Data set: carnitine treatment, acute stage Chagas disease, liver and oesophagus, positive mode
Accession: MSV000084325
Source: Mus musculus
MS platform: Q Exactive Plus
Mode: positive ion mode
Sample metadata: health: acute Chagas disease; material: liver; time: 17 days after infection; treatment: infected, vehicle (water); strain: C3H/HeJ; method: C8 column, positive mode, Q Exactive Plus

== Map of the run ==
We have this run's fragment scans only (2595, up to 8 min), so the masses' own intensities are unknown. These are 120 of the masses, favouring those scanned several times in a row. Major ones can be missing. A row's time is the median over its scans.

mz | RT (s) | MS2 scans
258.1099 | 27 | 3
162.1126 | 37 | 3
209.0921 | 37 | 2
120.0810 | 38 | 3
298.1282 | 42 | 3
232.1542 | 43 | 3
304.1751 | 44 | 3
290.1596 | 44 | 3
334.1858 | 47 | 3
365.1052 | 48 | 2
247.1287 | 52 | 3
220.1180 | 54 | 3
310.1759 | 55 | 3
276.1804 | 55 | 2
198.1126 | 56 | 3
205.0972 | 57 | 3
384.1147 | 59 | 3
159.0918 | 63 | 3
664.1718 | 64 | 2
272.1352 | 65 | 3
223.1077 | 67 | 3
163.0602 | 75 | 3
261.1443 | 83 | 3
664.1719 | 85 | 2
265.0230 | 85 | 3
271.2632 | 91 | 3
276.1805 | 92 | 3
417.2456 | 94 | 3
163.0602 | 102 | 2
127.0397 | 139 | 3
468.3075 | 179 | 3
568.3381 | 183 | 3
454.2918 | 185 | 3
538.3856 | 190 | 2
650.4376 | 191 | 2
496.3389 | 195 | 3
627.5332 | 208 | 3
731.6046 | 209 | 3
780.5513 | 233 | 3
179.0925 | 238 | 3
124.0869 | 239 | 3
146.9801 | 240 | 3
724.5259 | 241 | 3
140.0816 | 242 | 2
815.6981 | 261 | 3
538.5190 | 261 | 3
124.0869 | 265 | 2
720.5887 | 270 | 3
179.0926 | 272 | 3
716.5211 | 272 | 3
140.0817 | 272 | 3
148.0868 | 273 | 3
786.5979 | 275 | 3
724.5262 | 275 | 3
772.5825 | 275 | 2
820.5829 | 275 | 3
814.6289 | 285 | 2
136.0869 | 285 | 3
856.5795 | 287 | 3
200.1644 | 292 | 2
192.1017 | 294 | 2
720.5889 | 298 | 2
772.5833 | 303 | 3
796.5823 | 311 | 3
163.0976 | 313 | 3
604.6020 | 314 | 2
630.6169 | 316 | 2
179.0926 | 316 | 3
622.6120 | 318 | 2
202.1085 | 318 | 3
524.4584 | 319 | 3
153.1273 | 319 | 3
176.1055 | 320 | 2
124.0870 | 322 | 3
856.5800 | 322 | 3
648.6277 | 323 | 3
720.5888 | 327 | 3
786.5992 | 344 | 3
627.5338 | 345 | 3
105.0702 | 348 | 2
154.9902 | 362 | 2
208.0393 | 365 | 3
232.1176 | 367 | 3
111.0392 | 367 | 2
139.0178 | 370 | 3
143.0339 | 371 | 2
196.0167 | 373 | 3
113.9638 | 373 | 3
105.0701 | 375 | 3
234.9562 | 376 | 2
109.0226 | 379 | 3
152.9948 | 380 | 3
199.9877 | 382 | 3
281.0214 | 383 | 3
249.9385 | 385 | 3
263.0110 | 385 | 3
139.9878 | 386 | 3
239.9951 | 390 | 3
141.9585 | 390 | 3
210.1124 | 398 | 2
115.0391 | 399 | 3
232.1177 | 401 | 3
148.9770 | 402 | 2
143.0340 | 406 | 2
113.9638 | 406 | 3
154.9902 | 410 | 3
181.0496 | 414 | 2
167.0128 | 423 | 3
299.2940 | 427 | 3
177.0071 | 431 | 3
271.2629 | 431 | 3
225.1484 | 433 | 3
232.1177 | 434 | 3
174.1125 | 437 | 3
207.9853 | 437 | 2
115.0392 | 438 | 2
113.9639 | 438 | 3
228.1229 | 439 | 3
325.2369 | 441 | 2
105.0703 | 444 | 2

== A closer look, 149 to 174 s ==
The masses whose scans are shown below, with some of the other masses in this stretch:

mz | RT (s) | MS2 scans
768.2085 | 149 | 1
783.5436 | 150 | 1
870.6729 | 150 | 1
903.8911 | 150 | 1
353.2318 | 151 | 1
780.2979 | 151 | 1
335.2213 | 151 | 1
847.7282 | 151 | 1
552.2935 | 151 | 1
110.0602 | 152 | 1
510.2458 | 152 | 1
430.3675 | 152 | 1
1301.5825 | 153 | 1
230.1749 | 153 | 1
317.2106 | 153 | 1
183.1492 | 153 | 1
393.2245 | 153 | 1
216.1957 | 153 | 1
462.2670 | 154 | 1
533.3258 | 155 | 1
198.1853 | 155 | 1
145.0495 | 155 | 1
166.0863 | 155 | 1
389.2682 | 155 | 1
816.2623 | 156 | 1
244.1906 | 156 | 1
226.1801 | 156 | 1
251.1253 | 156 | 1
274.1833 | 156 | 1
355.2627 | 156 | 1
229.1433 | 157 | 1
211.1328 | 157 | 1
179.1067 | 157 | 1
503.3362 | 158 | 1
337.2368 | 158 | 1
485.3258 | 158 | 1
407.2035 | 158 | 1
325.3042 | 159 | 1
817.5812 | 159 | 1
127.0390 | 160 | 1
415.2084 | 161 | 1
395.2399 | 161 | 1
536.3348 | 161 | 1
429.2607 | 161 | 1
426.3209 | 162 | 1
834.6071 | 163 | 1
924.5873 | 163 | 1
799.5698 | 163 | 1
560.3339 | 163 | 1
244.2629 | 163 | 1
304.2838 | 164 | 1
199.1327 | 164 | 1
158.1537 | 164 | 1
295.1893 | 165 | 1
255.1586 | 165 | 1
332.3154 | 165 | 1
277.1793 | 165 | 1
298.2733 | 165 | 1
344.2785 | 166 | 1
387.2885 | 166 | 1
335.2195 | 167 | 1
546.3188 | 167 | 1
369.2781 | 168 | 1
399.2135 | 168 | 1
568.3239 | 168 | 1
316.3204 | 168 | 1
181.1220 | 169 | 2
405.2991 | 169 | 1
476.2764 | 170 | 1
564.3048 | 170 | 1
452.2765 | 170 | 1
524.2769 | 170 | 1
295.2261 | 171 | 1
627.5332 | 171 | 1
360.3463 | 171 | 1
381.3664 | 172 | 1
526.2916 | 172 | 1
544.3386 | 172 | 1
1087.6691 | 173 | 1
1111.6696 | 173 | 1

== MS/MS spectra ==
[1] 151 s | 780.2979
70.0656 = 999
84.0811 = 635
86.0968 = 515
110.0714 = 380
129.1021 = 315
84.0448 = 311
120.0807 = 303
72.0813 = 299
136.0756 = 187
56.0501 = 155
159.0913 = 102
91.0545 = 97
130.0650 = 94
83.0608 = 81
Low-mass fragments fit 159.0913 C10H11N2+, 130.0650 C9H8N+, 120.0807 C8H10N+, 110.0714 C5H8N3+, 91.0545 C7H7+, 86.0968 C5H12N+, 84.0811 C5H10N+, 84.0448 C4H6NO+, 83.0608 C4H7N2+, 72.0813 C4H10N+, 70.0656 C4H8N+, 56.0501 C3H6N+. Possible markers: 120.0807 (phenylalanine immonium), 110.0714 (histidine immonium), 86.0968 (leucine or isoleucine immonium). No confident formula. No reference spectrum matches.

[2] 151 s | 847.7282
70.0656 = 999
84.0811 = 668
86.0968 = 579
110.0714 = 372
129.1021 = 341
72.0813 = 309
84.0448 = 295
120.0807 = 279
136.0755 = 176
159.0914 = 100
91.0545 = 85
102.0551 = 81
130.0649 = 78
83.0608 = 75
Low-mass fragments fit 159.0914 C10H11N2+, 130.0649 C9H8N+, 120.0807 C8H10N+, 110.0714 C5H8N3+, 102.0551 C4H8NO2+, 91.0545 C7H7+, 86.0968 C5H12N+, 84.0811 C5H10N+, 84.0448 C4H6NO+, 83.0608 C4H7N2+, 72.0813 C4H10N+, 70.0656 C4H8N+. Possible markers: 120.0807 (phenylalanine immonium), 110.0714 (histidine immonium), 86.0968 (leucine or isoleucine immonium). No confident formula. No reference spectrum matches.

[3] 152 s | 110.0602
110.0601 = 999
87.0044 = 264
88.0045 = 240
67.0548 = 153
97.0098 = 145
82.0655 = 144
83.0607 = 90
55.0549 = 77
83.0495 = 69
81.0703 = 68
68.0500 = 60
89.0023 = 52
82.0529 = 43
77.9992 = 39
Composition C6H8NO+; not identified further. This scan alone may not settle the call.

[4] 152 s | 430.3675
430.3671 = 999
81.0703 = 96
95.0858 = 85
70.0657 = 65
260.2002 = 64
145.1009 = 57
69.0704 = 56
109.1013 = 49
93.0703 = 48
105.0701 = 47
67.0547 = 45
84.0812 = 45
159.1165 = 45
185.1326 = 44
Level 4: C28H47NO2 | [M+H]+.
Peak formulas, by exact mass: 430.3671 C28H48NO2+ (precursor) | 260.2002 C17H26NO+ | 185.1326 C14H17+ | 159.1165 C12H15+ | 145.1009 C11H13+ | 109.1013 C8H13+ | 105.0701 C8H9+ | 95.0858 C7H11+ | 93.0703 C7H9+ | 84.0812 C5H10N+ | 81.0703 C6H9+ | 70.0657 C4H8N+ | 69.0704 C5H9+ | 67.0547 C5H7+

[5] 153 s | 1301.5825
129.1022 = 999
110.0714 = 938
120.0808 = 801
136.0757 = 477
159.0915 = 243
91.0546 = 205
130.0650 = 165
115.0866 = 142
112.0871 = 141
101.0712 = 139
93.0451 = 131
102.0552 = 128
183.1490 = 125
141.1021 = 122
Low-mass fragments fit 159.0915 C10H11N2+, 130.0650 C9H8N+, 120.0808 C8H10N+, 115.0866 C5H11N2O+, 112.0871 C5H10N3+, 110.0714 C5H8N3+, 102.0552 C4H8NO2+, 101.0712 C4H9N2O+, 93.0451 C5H5N2+, 91.0546 C7H7+. Possible markers: 159.0915 (tryptophan immonium), 130.0650 (indole methylene), 120.0808 (phenylalanine immonium). No confident formula. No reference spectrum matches.

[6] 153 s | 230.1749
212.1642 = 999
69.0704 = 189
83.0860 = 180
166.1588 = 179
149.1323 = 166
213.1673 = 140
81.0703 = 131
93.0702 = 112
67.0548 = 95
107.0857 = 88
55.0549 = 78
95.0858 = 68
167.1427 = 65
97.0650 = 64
C12H24NO3+; most likely C12H23NO3 as [M+H]+. No structure assigned. Confidence 0.95.
Peak formulas, by exact mass: 212.1642 C12H22NO2+ | 167.1427 C11H19O+ | 166.1588 C11H20N+ | 149.1323 C11H17+ | 107.0857 C8H11+ | 97.0650 C6H9O+ | 95.0858 C7H11+ | 93.0702 C7H9+ | 83.0860 C6H11+ | 81.0703 C6H9+ | 69.0704 C5H9+ | 67.0548 C5H7+ | 55.0549 C4H7+
Candidates for C12H23NO3 [M+H]+, with the chance of each: 12-amino-12-oxododecanoic acid, NC(=O)CCCCCCCCCCC(=O)O (in silico) (21%) | not listed (79%)

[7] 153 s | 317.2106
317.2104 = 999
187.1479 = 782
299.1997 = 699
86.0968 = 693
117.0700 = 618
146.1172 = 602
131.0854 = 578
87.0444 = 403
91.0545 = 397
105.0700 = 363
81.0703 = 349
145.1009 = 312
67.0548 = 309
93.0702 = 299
Low-mass fragments fit 145.1009 C11H13+, 131.0854 C10H11+, 117.0700 C9H9+, 105.0700 C8H9+, 93.0702 C7H9+, 91.0545 C7H7+, 87.0444 C4H7O2+, 86.0968 C5H12N+, 81.0703 C6H9+, 67.0548 C5H7+. Possible markers: 91.0545 (benzyl or tropylium), 86.0968 (leucine or isoleucine immonium). No confident formula. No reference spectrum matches.

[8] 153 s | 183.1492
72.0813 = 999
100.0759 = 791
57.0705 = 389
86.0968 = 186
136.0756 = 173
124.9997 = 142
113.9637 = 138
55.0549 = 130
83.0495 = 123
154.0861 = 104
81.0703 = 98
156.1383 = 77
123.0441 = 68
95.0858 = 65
Composition C10H19N2O+; not identified further. Confidence 0.91.
Peak formulas, by exact mass: 156.1383 C9H18NO+ | 100.0759 C5H10NO+ | 95.0858 C7H11+ | 86.0968 C5H12N+ | 83.0495 C5H7O+ | 81.0703 C6H9+ | 72.0813 C4H10N+ | 57.0705 C4H9+ | 55.0549 C4H7+

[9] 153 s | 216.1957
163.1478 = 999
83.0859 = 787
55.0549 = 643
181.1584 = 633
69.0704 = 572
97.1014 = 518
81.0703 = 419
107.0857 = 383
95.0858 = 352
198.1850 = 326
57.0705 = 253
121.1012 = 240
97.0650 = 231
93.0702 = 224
Composition C12H26NO2+; not identified further. Confidence 1.00.
Peak formulas, by exact mass: 198.1850 C12H24NO+ | 181.1584 C12H21O+ | 163.1478 C12H19+ | 121.1012 C9H13+ | 107.0857 C8H11+ | 97.1014 C7H13+ | 97.0650 C6H9O+ | 95.0858 C7H11+ | 93.0702 C7H9+ | 83.0859 C6H11+ | 81.0703 C6H9+ | 69.0704 C5H9+ | 57.0705 C4H9+ | 55.0549 C4H7+

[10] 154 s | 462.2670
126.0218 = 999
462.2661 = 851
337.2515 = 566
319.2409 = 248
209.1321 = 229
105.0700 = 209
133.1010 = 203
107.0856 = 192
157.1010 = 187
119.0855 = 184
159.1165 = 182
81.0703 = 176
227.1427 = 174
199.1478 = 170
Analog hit: Taurocholic acid | CC(CCC(=O)NCCS(=O)(=O)O)C1CCC2C3C(O)CC4CC(O)CCC4(C)C3CC(O)C12C | [M+H-2H2O]+ | delta -18.0106 | -H2O. (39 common, 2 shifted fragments) That gives C26H40NO4S+. The formula is firmer than the structure.
Peak formulas, by exact mass: 462.2661 C26H40NO4S+ (precursor) | 337.2515 C24H33O+ | 209.1321 C16H17+ | 199.1478 C15H19+ | 159.1165 C12H15+ | 157.1010 C12H13+ | 133.1010 C10H13+ | 126.0218 C2H8NO3S+ | 119.0855 C9H11+ | 107.0856 C8H11+ | 105.0700 C8H9+ | 81.0703 C6H9+

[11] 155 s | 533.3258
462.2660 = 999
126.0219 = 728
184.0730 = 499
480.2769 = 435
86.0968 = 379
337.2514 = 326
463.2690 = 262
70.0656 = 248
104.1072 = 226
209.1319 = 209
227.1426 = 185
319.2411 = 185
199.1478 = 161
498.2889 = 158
Level 3: C26H45NO7S | [M+NH4]+ | Taurocholic acid or isomer | C1C(O)CCC2(C)C1CC(O)C1C2CC(O)C2(C)C(C(C)CCC(=O)NCCS(=O)(=O)O)CCC12.
Peak formulas, by exact mass: 498.2889 C26H44NO6S+ | 480.2769 C26H42NO5S+ | 337.2514 C16H37N2O3S+ | 227.1426 C16H19O+ | 199.1478 C15H19+ | 126.0219 C2H8NO3S+

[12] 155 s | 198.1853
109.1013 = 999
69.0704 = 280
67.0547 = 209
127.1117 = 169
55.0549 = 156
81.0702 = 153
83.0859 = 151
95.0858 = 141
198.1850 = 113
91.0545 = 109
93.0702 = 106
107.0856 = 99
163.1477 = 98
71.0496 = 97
Composition C12H24NO+; not identified further. Confidence 0.92.
Peak formulas, by exact mass: 198.1850 C12H24NO+ (precursor) | 163.1477 C12H19+ | 127.1117 C8H15O+ | 109.1013 C8H13+ | 107.0856 C8H11+ | 95.0858 C7H11+ | 93.0702 C7H9+ | 91.0545 C7H7+ | 83.0859 C6H11+ | 81.0702 C6H9+ | 71.0496 C4H7O+ | 69.0704 C5H9+ | 67.0547 C5H7+ | 55.0549 C4H7+

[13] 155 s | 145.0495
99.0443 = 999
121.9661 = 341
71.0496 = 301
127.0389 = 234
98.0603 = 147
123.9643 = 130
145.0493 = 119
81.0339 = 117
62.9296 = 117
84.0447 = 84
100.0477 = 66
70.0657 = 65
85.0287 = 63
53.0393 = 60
Composition C6H9O4+; not identified further. Confidence 1.00.
Peak formulas, by exact mass: 145.0493 C6H9O4+ (precursor) | 127.0389 C6H7O3+ | 99.0443 C5H7O2+ | 85.0287 C4H5O2+ | 81.0339 C5H5O+ | 71.0496 C4H7O+ | 53.0393 C4H5+

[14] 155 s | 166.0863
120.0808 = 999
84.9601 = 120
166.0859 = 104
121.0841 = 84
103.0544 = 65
C9H12NO2+; most likely C9H11NO2 as [M+H]+. No structure assigned. Confidence 0.98.
Peak formulas, by exact mass: 166.0859 C9H12NO2+ (precursor) | 120.0808 C8H10N+ | 103.0544 C8H7+
Candidates for C9H11NO2 [M+H]+, with the chance of each: Phenylalanine, NC(Cc1ccccc1)C(=O)O (49%) | not listed (51%)

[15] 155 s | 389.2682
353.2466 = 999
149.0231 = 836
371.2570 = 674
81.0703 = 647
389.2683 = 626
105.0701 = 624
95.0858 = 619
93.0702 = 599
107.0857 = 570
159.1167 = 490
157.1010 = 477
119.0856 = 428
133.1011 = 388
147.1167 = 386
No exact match. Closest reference: cholic acid, CC(CCC(=O)O)C1CCC2C3C(O)CC4CC(O)CCC4(C)C3CC(O)C12C ([M+H-H2O]+ 391.2843), shifted by -2.0157 (-H2). (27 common, 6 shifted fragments) That gives C24H37O4+. Treat the relationship as a lead only.
Peak formulas, by exact mass: 389.2683 C24H37O4+ (precursor) | 371.2570 C24H35O3+ | 353.2466 C24H33O2+ | 159.1167 C12H15+ | 157.1010 C12H13+ | 147.1167 C11H15+ | 133.1011 C10H13+ | 119.0856 C9H11+ | 107.0857 C8H11+ | 105.0701 C8H9+ | 95.0858 C7H11+ | 93.0702 C7H9+ | 81.0703 C6H9+

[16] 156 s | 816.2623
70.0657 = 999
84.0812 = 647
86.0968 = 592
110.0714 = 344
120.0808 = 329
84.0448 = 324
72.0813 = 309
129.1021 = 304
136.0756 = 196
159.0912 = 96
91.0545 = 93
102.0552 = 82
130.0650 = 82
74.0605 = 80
Low-mass fragments fit 159.0912 C10H11N2+, 130.0650 C9H8N+, 120.0808 C8H10N+, 110.0714 C5H8N3+, 102.0552 C4H8NO2+, 91.0545 C7H7+, 86.0968 C5H12N+, 84.0812 C5H10N+, 84.0448 C4H6NO+, 74.0605 C3H8NO+, 72.0813 C4H10N+, 70.0657 C4H8N+. Possible markers: 120.0808 (phenylalanine immonium), 110.0714 (histidine immonium), 84.0812 (lysine or pipecolate immonium). No confident formula. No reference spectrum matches.

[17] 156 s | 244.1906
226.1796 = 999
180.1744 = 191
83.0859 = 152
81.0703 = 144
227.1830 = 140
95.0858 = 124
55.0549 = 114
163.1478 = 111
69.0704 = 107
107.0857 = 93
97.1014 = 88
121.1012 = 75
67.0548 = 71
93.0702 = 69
C13H26NO3+; most likely C13H25NO3 as [M+H]+. No structure assigned. Confidence 0.97. Likely class: Fatty Acyls.
Peak formulas, by exact mass: 226.1796 C13H24NO2+ | 180.1744 C12H22N+ | 163.1478 C12H19+ | 121.1012 C9H13+ | 107.0857 C8H11+ | 97.1014 C7H13+ | 95.0858 C7H11+ | 93.0702 C7H9+ | 83.0859 C6H11+ | 81.0703 C6H9+ | 69.0704 C5H9+ | 67.0548 C5H7+ | 55.0549 C4H7+
Candidates for C13H25NO3 [M+H]+, with the chance of each: 13-amino-13-oxotridecanoic acid, NC(=O)CCCCCCCCCCCC(=O)O (in silico) (21%) | not listed (79%)

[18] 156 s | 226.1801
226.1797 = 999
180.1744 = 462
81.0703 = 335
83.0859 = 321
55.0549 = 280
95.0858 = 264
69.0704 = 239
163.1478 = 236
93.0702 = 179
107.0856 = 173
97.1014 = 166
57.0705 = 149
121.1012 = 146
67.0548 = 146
Elutes with scan 17, and together they fit one molecule, C13H25NO3, as [M+H]+ there and [M+H-H2O]+ here. That would make the ion C13H24NO2+.
Peak formulas, by exact mass: 226.1797 C13H24NO2+ (precursor) | 180.1744 C12H22N+ | 163.1478 C12H19+ | 121.1012 C9H13+ | 107.0856 C8H11+ | 97.1014 C7H13+ | 95.0858 C7H11+ | 93.0702 C7H9+ | 83.0859 C6H11+ | 81.0703 C6H9+ | 69.0704 C5H9+ | 67.0548 C5H7+ | 57.0705 C4H9+ | 55.0549 C4H7+

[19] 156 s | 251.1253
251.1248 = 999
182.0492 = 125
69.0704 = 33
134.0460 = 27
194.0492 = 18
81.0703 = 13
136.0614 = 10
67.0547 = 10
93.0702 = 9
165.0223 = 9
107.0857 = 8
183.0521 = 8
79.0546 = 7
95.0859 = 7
Composition C12H20NaO4+; not identified further. Another ion of the same compound would help confirm this.

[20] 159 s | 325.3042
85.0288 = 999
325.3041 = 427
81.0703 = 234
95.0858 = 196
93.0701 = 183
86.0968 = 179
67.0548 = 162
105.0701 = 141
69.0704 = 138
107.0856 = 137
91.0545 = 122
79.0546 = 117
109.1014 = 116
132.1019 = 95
Low-mass fragments fit 109.1014 C8H13+, 107.0856 C8H11+, 105.0701 C8H9+, 95.0858 C7H11+, 93.0701 C7H9+, 91.0545 C7H7+, 86.0968 C5H12N+, 85.0288 C4H5O2+, 81.0703 C6H9+, 79.0546 C6H7+, 69.0704 C5H9+, 67.0548 C5H7+. Possible markers: 86.0968 (leucine or isoleucine immonium). No confident formula. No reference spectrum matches.

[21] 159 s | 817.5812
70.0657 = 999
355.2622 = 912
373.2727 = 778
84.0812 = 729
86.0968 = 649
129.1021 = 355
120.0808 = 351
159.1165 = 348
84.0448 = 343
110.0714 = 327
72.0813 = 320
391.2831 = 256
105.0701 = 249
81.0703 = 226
Low-mass fragments fit 159.1165 C12H15+, 120.0808 C8H10N+, 110.0714 C5H8N3+, 105.0701 C8H9+, 86.0968 C5H12N+, 84.0812 C5H10N+, 84.0448 C4H6NO+, 81.0703 C6H9+, 72.0813 C4H10N+, 70.0657 C4H8N+. Possible markers: 120.0808 (phenylalanine immonium), 110.0714 (histidine immonium), 86.0968 (leucine or isoleucine immonium). No confident formula. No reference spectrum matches.

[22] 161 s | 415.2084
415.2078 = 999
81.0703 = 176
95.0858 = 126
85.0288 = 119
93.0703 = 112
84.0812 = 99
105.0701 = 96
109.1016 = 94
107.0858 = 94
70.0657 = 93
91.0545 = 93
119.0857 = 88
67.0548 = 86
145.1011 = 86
Low-mass fragments fit 145.1011 C11H13+, 119.0857 C9H11+, 109.1016 C8H13+, 107.0858 C8H11+, 105.0701 C8H9+, 95.0858 C7H11+, 93.0703 C7H9+, 91.0545 C7H7+, 85.0288 C4H5O2+, 84.0812 C5H10N+, 81.0703 C6H9+, 70.0657 C4H8N+, 67.0548 C5H7+. Possible markers: 91.0545 (benzyl or tropylium), 84.0812 (lysine or pipecolate immonium), 70.0657 (proline immonium). Formula candidates: C19H31N2O8+ 0.23. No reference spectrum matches.

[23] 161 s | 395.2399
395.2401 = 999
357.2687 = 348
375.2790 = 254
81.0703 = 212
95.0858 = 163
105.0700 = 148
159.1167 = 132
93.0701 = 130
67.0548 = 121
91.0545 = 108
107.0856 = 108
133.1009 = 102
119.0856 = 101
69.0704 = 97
Low-mass fragments fit 159.1167 C12H15+, 133.1009 C10H13+, 119.0856 C9H11+, 107.0856 C8H11+, 105.0700 C8H9+, 95.0858 C7H11+, 93.0701 C7H9+, 91.0545 C7H7+, 81.0703 C6H9+, 69.0704 C5H9+, 67.0548 C5H7+. Possible markers: 91.0545 (benzyl or tropylium). No confident formula. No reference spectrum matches.

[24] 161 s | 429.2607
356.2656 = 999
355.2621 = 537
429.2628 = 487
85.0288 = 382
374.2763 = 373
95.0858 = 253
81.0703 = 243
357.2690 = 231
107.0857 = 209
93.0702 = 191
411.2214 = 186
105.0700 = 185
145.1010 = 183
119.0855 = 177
Composition C24H38NaO5+; not identified further. Confidence 0.91.
Peak formulas, by exact mass: 429.2628 C24H38NaO5+ (precursor) | 355.2621 C22H36NaO2+ | 145.1010 C11H13+ | 119.0855 C9H11+ | 107.0857 C8H11+ | 105.0700 C8H9+ | 95.0858 C7H11+ | 93.0702 C7H9+ | 85.0288 C4H5O2+ | 81.0703 C6H9+

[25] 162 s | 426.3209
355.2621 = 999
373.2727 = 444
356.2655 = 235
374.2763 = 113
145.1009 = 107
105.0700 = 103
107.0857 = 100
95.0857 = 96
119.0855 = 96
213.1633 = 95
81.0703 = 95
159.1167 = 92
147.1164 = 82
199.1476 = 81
Level 2: cholic acid | C24H40O5 | [M+NH4]+ | CC(CCC(=O)O)C1CCC2C3C(O)CC4CC(O)CCC4(C)C3CC(O)C12C.
Peak formulas, by exact mass: 373.2727 C24H37O3+ | 355.2621 C24H35O2+ | 213.1633 C16H21+ | 199.1476 C15H19+ | 159.1167 C12H15+ | 147.1164 C11H15+ | 145.1009 C11H13+ | 119.0855 C9H11+ | 107.0857 C8H11+ | 105.0700 C8H9+ | 95.0857 C7H11+ | 81.0703 C6H9+

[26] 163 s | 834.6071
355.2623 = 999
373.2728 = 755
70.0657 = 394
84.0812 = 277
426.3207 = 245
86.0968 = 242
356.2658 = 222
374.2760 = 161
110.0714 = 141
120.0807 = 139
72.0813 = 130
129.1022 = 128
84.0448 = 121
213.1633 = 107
Tentatively cholic acid, CC(CCC(=O)O)C1CCC2C3C(O)CC4CC(O)CCC4(C)C3CC(O)C12C (C24H40O5, [2M+NH4]+). Another ion of the same compound would help confirm this. Confidence 0.53.
Peak formulas, by exact mass: 426.3207 C24H44NO5+ | 373.2728 C24H37O3+ | 355.2623 C24H35O2+ | 213.1633 C16H21+ | 120.0807 C8H10N+ | 86.0968 C5H12N+ | 84.0812 C5H10N+ | 84.0448 C4H6NO+ | 72.0813 C4H10N+ | 70.0657 C4H8N+

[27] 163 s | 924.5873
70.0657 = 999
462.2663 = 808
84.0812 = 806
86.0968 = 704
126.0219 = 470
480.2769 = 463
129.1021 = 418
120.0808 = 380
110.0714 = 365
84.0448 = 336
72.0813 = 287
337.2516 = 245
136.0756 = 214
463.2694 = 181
Low-mass fragments fit 120.0808 C8H10N+, 110.0714 C5H8N3+, 86.0968 C5H12N+, 84.0812 C5H10N+, 84.0448 C4H6NO+, 72.0813 C4H10N+, 70.0657 C4H8N+. Possible markers: 120.0808 (phenylalanine immonium), 110.0714 (histidine immonium), 86.0968 (leucine or isoleucine immonium). No confident formula. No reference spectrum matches.

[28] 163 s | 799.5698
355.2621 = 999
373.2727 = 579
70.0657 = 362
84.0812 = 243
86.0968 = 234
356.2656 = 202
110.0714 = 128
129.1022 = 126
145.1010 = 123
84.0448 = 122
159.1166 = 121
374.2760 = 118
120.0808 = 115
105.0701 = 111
Low-mass fragments fit 159.1166 C12H15+, 145.1010 C11H13+, 120.0808 C8H10N+, 110.0714 C5H8N3+, 105.0701 C8H9+, 86.0968 C5H12N+, 84.0812 C5H10N+, 84.0448 C4H6NO+, 70.0657 C4H8N+. Possible markers: 86.0968 (leucine or isoleucine immonium), 84.0812 (lysine or pipecolate immonium), 70.0657 (proline immonium). No confident formula. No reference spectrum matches.

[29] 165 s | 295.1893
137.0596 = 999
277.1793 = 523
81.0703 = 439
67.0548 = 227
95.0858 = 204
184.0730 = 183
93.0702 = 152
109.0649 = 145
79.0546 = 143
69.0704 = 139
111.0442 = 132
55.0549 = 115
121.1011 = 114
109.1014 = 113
Losses from the precursor: H2O to 277.1793. Low-mass fragments fit 121.1011 C9H13+, 111.0442 C6H7O2+, 109.1014 C8H13+, 109.0649 C7H9O+, 95.0858 C7H11+, 93.0702 C7H9+, 81.0703 C6H9+, 79.0546 C6H7+, 69.0704 C5H9+, 67.0548 C5H7+, 55.0549 C4H7+. No confident formula. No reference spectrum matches.

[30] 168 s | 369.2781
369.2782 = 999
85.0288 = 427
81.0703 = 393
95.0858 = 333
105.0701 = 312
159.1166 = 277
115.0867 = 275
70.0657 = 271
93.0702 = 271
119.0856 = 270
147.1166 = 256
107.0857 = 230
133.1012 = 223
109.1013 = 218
Low-mass fragments fit 159.1166 C12H15+, 147.1166 C11H15+, 133.1012 C10H13+, 119.0856 C9H11+, 115.0867 C5H11N2O+, 109.1013 C8H13+, 107.0857 C8H11+, 105.0701 C8H9+, 95.0858 C7H11+, 93.0702 C7H9+, 85.0288 C4H5O2+, 81.0703 C6H9+, 70.0657 C4H8N+. Possible markers: 70.0657 (proline immonium). No confident formula. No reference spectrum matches.

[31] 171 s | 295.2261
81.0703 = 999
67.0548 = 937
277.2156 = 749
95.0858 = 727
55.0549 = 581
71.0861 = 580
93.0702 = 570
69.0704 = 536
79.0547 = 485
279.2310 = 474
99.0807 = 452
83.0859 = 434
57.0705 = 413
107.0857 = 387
Losses from the precursor: H2O to 277.2156. Low-mass fragments fit 107.0857 C8H11+, 99.0807 C6H11O+, 95.0858 C7H11+, 93.0702 C7H9+, 83.0859 C6H11+, 81.0703 C6H9+, 79.0547 C6H7+, 71.0861 C5H11+, 69.0704 C5H9+, 67.0548 C5H7+, 57.0705 C4H9+, 55.0549 C4H7+. No confident formula. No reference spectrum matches.

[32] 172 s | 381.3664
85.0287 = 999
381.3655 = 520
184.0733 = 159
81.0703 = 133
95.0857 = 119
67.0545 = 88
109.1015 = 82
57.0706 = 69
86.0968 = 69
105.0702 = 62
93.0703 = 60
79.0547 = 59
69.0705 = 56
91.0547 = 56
Low-mass fragments fit 109.1015 C8H13+, 105.0702 C8H9+, 95.0857 C7H11+, 93.0703 C7H9+, 91.0547 C7H7+, 86.0968 C5H12N+, 85.0287 C4H5O2+, 81.0703 C6H9+, 79.0547 C6H7+, 69.0705 C5H9+, 67.0545 C5H7+, 57.0706 C4H9+. No confident formula. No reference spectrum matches.

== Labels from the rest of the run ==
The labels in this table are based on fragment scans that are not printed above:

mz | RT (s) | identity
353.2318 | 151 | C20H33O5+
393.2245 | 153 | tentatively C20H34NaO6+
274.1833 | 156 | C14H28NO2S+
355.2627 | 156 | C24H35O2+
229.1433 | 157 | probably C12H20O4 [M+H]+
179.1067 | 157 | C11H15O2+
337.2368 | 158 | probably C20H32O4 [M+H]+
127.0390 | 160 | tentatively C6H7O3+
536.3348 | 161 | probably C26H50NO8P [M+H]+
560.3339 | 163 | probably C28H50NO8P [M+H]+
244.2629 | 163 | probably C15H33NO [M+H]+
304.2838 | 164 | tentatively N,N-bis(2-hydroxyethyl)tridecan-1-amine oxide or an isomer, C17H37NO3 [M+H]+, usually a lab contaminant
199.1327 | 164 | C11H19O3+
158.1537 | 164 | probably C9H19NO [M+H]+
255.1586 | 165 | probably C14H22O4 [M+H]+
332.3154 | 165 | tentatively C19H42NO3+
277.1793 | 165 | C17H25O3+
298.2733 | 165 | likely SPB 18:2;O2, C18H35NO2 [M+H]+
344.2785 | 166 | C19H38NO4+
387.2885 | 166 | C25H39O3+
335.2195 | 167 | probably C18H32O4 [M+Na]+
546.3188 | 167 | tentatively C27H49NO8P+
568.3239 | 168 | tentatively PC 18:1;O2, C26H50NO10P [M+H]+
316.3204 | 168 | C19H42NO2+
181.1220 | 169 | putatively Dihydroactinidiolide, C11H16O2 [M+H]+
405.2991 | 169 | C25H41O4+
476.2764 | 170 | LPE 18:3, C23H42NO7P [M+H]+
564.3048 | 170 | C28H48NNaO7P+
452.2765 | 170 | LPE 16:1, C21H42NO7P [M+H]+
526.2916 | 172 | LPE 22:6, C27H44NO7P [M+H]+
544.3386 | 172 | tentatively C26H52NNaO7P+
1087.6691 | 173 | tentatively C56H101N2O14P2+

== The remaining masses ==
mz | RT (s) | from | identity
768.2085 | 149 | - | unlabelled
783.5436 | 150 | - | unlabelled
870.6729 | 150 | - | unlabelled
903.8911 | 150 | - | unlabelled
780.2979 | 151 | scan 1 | unlabelled
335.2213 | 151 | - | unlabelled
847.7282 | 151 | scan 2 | unlabelled
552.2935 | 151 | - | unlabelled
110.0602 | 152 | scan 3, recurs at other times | probably C6H8NO+ (perhaps background, or a peak's tail)
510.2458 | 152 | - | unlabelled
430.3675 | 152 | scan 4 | probably C28H47NO2 [M+H]+
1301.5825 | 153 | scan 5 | unlabelled
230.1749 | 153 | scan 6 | probably C12H23NO3 [M+H]+
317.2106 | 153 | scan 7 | unlabelled
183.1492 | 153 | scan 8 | C10H19N2O+
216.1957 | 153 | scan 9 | C12H26NO2+
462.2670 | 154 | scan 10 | C26H40NO4S+
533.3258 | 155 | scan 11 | tentatively Taurocholic acid or an isomer, C26H45NO7S [M+NH4]+
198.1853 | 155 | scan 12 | C12H24NO+
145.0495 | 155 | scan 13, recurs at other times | C6H9O4+ (perhaps background, or a peak's tail)
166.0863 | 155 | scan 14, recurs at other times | probably C9H11NO2 [M+H]+ (perhaps background, or a peak's tail)
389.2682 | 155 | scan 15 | C24H37O4+
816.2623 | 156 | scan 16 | unlabelled
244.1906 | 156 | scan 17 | probably C13H25NO3 [M+H]+
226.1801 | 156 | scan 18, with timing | probably [M+H-H2O]+ of the molecule that gives 244.1906 (C13H25NO3)
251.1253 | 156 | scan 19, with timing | probably [M+Na]+ of the molecule that gives 229.1433 (C12H20O4)
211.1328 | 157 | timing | probably [M+H-H2O]+ of the molecule that gives 229.1433 (C12H20O4)
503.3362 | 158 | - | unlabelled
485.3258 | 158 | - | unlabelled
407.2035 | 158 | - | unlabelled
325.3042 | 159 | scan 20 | unlabelled
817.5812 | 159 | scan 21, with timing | probably [2M+H]+ of the molecule that gives 426.3209 (putatively cholic acid)
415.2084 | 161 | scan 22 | unlabelled
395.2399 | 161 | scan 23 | unlabelled
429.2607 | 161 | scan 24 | C24H38NaO5+
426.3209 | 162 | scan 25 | putatively cholic acid, C24H40O5 [M+NH4]+
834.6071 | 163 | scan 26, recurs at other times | tentatively cholic acid, C24H40O5 [2M+NH4]+ (perhaps background, or a peak's tail)
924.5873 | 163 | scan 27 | unlabelled
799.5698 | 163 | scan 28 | unlabelled
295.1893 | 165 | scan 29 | unlabelled
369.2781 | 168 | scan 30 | unlabelled
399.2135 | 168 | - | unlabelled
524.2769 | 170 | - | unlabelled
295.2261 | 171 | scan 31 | unlabelled
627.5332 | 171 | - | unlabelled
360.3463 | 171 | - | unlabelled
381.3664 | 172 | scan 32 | unlabelled
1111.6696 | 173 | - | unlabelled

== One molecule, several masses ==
- At 156 s, 2 masses probably come from one molecule, C13H25NO3: 244.1906 [M+H]+ and 226.1801 [M+H-H2O]+.
- At 157 s, 3 masses probably come from one molecule, C12H20O4: 229.1433 [M+H]+, 251.1253 [M+Na]+ and 211.1328 [M+H-H2O]+.
- At 162 s, 2 masses probably come from one molecule, putatively cholic acid (C24H40O5): 426.3209 [M+NH4]+ and 817.5812 [2M+H]+.